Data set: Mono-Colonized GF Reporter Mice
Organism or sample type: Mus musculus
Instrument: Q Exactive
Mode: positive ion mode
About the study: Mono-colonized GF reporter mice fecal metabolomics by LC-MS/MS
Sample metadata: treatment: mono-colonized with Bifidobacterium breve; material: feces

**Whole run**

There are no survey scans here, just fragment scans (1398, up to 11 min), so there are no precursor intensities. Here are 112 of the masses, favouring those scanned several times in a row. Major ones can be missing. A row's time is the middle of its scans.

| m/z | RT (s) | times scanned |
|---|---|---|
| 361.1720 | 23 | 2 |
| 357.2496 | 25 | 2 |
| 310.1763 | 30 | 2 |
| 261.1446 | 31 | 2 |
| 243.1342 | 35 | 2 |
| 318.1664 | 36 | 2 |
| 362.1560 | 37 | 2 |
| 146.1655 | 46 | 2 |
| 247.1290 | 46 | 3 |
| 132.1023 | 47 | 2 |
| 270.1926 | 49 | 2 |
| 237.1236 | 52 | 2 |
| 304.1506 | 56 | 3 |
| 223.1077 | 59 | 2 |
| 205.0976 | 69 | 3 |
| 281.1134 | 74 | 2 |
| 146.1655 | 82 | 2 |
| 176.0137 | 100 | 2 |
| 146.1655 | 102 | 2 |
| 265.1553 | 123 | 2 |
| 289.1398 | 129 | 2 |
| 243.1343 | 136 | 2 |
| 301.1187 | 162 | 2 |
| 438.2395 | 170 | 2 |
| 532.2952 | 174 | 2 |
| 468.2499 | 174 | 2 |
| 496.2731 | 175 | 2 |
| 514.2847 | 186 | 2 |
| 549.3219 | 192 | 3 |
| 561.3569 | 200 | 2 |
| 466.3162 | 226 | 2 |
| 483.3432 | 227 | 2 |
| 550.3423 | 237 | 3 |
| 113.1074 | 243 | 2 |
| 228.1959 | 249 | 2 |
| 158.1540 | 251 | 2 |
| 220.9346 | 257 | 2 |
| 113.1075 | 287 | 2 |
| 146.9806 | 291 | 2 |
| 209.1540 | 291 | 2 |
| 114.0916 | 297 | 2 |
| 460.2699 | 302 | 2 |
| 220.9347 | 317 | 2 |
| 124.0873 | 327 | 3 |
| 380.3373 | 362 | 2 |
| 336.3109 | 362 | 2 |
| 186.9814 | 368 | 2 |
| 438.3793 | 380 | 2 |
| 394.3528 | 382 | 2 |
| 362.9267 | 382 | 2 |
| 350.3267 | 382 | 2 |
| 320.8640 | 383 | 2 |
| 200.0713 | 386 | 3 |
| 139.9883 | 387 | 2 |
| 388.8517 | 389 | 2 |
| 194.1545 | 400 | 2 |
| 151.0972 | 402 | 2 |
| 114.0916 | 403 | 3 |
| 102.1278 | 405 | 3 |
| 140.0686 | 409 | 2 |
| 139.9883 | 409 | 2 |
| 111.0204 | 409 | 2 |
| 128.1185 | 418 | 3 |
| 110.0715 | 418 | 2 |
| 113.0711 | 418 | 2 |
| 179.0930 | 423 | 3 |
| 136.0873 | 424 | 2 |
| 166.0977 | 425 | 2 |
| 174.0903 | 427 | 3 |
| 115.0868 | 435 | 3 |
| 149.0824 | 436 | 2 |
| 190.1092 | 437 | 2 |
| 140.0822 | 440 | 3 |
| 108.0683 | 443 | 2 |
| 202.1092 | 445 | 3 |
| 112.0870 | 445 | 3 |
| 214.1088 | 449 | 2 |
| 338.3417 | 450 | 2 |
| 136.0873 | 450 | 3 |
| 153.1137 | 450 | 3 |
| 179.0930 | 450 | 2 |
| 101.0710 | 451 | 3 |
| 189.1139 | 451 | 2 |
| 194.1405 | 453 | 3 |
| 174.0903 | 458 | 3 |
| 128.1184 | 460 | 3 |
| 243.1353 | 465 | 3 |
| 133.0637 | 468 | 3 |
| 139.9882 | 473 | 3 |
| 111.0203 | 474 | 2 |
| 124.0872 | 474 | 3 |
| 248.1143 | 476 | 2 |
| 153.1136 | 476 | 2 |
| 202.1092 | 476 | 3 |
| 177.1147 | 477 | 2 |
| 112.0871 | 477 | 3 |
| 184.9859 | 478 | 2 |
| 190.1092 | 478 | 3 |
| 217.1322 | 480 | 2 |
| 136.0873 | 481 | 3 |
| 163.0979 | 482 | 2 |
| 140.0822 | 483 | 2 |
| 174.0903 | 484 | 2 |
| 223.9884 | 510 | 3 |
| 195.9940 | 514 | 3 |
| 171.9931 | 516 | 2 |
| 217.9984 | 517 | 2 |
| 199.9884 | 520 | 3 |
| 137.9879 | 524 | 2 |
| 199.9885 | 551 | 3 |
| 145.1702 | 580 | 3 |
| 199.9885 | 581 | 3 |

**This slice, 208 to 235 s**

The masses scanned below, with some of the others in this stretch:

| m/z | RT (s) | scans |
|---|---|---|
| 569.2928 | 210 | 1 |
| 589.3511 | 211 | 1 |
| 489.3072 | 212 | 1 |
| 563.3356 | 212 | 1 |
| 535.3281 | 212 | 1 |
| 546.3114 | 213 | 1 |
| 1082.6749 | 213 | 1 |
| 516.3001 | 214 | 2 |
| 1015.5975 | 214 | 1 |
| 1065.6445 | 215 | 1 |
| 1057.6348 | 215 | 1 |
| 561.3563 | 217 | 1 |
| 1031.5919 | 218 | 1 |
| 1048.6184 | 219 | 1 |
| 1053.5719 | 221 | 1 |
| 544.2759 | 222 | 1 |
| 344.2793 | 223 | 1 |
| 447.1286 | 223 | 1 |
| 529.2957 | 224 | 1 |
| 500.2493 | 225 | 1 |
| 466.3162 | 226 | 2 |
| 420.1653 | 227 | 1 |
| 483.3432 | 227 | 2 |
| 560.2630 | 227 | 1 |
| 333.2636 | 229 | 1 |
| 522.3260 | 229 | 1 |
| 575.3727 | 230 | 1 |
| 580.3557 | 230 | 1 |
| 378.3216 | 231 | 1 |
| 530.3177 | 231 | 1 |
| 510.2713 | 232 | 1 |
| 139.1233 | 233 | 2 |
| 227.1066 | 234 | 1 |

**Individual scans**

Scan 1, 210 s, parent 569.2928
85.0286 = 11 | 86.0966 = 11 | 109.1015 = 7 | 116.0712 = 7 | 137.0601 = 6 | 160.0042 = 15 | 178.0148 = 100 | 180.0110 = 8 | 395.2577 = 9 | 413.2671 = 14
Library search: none. No formula scored well. By mass alone: 116.0712 C5H10NO2+, 109.1015 C8H13+, 86.0966 C5H12N+, 85.0286 C4H5O2+.

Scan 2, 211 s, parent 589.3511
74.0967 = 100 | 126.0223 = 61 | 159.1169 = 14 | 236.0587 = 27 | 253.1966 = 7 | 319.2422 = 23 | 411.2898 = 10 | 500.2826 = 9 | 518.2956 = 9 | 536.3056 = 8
Ion formula probably C29H53N2O8S+. (p = 0.61).
Peak assignments:
  536.3056: C29H46NO6S+
  518.2956: C29H44NO5S+
  500.2826: C29H42NO4S+
  236.0587: C8H14NO5S+
  159.1169: C12H15+
  126.0223: C2H8NO3S+
  74.0967: C4H12N+

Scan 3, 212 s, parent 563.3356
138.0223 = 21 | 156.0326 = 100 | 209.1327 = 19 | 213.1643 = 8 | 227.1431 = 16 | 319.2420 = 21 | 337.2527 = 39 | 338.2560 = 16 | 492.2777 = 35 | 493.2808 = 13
Likely CC(CCC(=O)NC(CO)CS(=O)(=O)O)C1CCC2C3C(O)CC4CC(O)CCC4(C)C3CC(O)C12C (C27H47NO8S, [M+NH4]+). (p = 0.70).
Peak assignments:
  492.2777: C27H42NO5S+
  227.1431: C16H19O+
  213.1643: C16H21+
  156.0326: C3H10NO4S+
  138.0223: C3H8NO3S+
Structure candidates for C27H47NO8S [M+NH4]+, most likely first:
  CC(CCC(=O)NC(CO)CS(=O)(=O)O)C1CCC2C3C(O)CC4CC(O)CCC4(C)C3CC(O)C12C, p=0.70
  not listed, p=0.30

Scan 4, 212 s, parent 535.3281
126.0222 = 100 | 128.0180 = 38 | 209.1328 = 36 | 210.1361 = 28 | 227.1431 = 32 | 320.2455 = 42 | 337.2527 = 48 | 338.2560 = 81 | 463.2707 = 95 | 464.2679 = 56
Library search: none. No formula scored well.

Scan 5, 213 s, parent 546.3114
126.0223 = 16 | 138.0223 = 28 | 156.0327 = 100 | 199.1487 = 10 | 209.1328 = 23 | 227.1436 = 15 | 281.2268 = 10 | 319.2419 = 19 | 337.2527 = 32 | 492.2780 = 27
[M+H]+ of C27H47NO8S; a weak lead is CC(CCC(=O)NC(CO)CS(=O)(=O)O)C1CCC2C3C(O)CC4CC(O)CCC4(C)C3CC(O)C12C or something close to it. (p = 0.52). Class: Steroids and steroid derivatives.
Peak assignments:
  492.2780: C27H42NO5S+
  337.2527: C24H33O+
  319.2419: C24H31+
  281.2268: C21H29+
  227.1436: C16H19O+
  209.1328: C16H17+
  199.1487: C15H19+
  156.0327: C3H10NO4S+
  138.0223: C3H8NO3S+
  126.0223: C2H8NO3S+
Structure candidates for C27H47NO8S [M+H]+, most likely first:
  CC(CCC(=O)NC(CO)CS(=O)(=O)O)C1CCC2C3C(O)CC4CC(O)CCC4(C)C3CC(O)C12C, p=0.41
  not listed, p=0.59

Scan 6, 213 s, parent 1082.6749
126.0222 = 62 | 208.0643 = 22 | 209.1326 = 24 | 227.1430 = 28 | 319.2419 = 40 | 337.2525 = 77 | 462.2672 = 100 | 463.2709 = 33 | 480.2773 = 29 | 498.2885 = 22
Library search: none. No formula scored well.

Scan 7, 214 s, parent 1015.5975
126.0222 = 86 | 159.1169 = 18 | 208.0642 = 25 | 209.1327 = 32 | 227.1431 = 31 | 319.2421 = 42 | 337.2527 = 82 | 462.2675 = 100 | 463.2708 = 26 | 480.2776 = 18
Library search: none. No formula scored well. By mass alone: 159.1169 C12H15+.

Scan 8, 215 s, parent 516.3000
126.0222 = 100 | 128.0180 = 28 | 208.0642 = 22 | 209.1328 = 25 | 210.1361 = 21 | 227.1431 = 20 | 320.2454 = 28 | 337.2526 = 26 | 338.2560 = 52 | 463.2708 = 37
Likely Taurocholic acid, CC(CCC(=O)NCCS(=O)(=O)O)C1CCC2C3C(O)CC4CC(O)CCC4(C)C3CC(O)C12C or a close isomer (C26H45NO7S, [M+H]+). (p = 0.82).
Peak assignments:
  337.2526: C24H33O+
  227.1431: C16H19O+
  209.1328: C16H17+
  208.0642: C7H14NO4S+
  126.0222: C2H8NO3S+
Structure candidates for C26H45NO7S [M+H]+, most likely first:
  Taurocholic acid, CC(CCC(=O)NCCS(=O)(=O)O)C1CCC2C3C(O)CC4CC(O)CCC4(C)C3CC(O)C12C, p=0.12
  CC(CCC(=O)NCCS(=O)(=O)O)C1CCC2C3(O)CCC4CC(O)CCC4(C)C3CC(O)C12C, p=0.11
  CC(CCC(=O)NCCS(=O)(=O)O)C1CCC2C3C(O)CC4CC(O)CCC4(C)C3C(O)CC12C, p=0.04
  not listed, p=0.73

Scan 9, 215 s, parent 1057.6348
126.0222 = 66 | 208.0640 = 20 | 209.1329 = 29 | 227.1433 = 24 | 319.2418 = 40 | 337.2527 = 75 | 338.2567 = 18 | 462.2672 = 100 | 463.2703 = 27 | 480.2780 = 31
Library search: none. No formula scored well.

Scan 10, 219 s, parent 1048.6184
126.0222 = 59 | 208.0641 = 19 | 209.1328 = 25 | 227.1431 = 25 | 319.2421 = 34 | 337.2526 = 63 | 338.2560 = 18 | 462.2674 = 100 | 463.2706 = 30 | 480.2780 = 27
Likely Taurocholic acid, CC(CCC(=O)NCCS(=O)(=O)O)C1CCC2C3C(O)CC4CC(O)CCC4(C)C3CC(O)C12C or a close isomer (C26H45NO7S, [2M+NH4]+). This ion alone may not settle the call. (p = 0.75).
Peak assignments:
  227.1431: C16H19O+
  208.0641: C7H14NO4S+
  126.0222: C2H8NO3S+

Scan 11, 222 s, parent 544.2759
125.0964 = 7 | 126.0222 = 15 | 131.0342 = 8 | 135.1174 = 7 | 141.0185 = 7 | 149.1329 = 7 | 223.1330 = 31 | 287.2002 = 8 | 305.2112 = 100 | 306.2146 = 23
Ion formula probably C26H42NO11+. (p = 0.69).
Peak assignments:
  305.2112: C19H29O3+
  287.2002: C19H27O2+
  223.1330: C13H19O3+
  149.1329: C11H17+
  141.0185: C6H5O4+
  135.1174: C10H15+
  131.0342: C5H7O4+
  125.0964: C8H13O+

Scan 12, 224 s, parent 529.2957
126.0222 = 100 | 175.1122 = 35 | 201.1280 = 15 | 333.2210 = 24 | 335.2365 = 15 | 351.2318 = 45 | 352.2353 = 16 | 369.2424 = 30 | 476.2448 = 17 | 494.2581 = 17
Ion formula probably C26H45N2O7S+. (p = 0.53).
Peak assignments:
  494.2581: C26H40NO6S+
  201.1280: C14H17O+
  175.1122: C12H15O+
  126.0222: C2H8NO3S+

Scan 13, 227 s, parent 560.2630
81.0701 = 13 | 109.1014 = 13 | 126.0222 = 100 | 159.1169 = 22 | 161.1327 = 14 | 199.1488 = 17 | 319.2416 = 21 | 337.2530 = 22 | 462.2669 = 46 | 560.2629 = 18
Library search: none. No formula scored well. By mass alone: 161.1327 C12H17+, 159.1169 C12H15+, 109.1014 C8H13+, 81.0701 C6H9+.

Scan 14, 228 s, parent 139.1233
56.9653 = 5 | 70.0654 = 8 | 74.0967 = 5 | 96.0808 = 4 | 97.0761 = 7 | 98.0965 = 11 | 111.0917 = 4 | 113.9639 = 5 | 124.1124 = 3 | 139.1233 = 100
Ion formula probably C8H15N2+. (p = 0.56).
Peak assignments:
  139.1233: precursor
  111.0917: C6H11N2+
  98.0965: C6H12N+
  97.0761: C5H9N2+
  96.0808: C6H10N+
  74.0967: C4H12N+
  70.0654: C4H8N+

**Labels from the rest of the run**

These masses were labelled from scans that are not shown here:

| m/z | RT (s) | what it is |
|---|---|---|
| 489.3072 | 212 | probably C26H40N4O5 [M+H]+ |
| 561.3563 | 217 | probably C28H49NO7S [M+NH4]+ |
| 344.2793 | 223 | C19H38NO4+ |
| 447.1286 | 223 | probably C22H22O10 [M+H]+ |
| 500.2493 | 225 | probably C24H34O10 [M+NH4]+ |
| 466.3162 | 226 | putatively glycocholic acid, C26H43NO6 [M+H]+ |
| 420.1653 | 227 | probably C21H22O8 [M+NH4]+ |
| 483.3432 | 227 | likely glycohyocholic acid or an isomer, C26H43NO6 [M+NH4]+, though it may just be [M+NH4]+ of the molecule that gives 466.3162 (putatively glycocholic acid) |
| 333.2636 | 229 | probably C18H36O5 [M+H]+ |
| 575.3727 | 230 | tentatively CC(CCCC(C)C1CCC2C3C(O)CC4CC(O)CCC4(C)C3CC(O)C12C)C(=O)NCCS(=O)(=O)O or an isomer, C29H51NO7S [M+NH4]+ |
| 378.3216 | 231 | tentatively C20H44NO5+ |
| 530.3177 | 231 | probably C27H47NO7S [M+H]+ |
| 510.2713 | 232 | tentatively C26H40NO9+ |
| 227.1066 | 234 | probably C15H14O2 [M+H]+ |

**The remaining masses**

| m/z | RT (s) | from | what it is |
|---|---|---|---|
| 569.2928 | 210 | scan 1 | unknown |
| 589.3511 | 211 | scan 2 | tentatively C29H53N2O8S+ |
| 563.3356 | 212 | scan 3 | likely CC(CCC(=O)NC(CO)CS(=O)(=O)O)C1CCC2C3C(O)CC4CC(O)CCC4(C)C3CC(O)C12C, C27H47NO8S [M+NH4]+ |
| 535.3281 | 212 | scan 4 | unknown |
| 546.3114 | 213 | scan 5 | tentatively CC(CCC(=O)NC(CO)CS(=O)(=O)O)C1CCC2C3C(O)CC4CC(O)CCC4(C)C3CC(O)C12C or an isomer, C27H47NO8S [M+H]+ |
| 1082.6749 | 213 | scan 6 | unknown |
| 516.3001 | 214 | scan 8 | likely Taurocholic acid or an isomer, C26H45NO7S [M+H]+ |
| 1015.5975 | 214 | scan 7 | unknown |
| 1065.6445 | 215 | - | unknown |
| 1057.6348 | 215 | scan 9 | unknown |
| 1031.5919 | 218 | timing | probably [2M+H]+ of the molecule that gives 516.3001 (likely Taurocholic acid or an isomer) |
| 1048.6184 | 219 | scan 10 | likely Taurocholic acid or an isomer, C26H45NO7S [2M+NH4]+ |
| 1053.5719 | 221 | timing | probably [2M+Na]+ of the molecule that gives 1048.6184 (likely Taurocholic acid or an isomer) |
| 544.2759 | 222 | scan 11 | tentatively C26H42NO11+ |
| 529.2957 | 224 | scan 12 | tentatively C26H45N2O7S+ |
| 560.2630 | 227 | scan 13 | unknown |
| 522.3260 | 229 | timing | probably [M+H-2H2O]+ of the molecule that gives 575.3727 (C29H51NO7S) |
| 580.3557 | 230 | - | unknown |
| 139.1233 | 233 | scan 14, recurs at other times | tentatively C8H15N2+ (perhaps background, or a peak's tail) |

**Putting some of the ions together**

- At 214 s, 2 masses probably come from one molecule, likely Taurocholic acid or an isomer (C26H45NO7S): 516.3001 [M+H]+ and 1031.5919 [2M+H]+.
- At 219 s, 2 masses probably come from one molecule, likely Taurocholic acid or an isomer (C26H45NO7S): 1048.6184 [2M+NH4]+ and 1053.5719 [2M+Na]+.
- At 230 s, 2 masses probably come from one molecule, tentatively CC(CCCC(C)C1CCC2C3C(O)CC4CC(O)CCC4(C)C3CC(O)C12C)C(=O)NCCS(=O)(=O)O or an isomer (C29H51NO7S): 575.3727 [M+NH4]+ and 522.3260 [M+H-2H2O]+.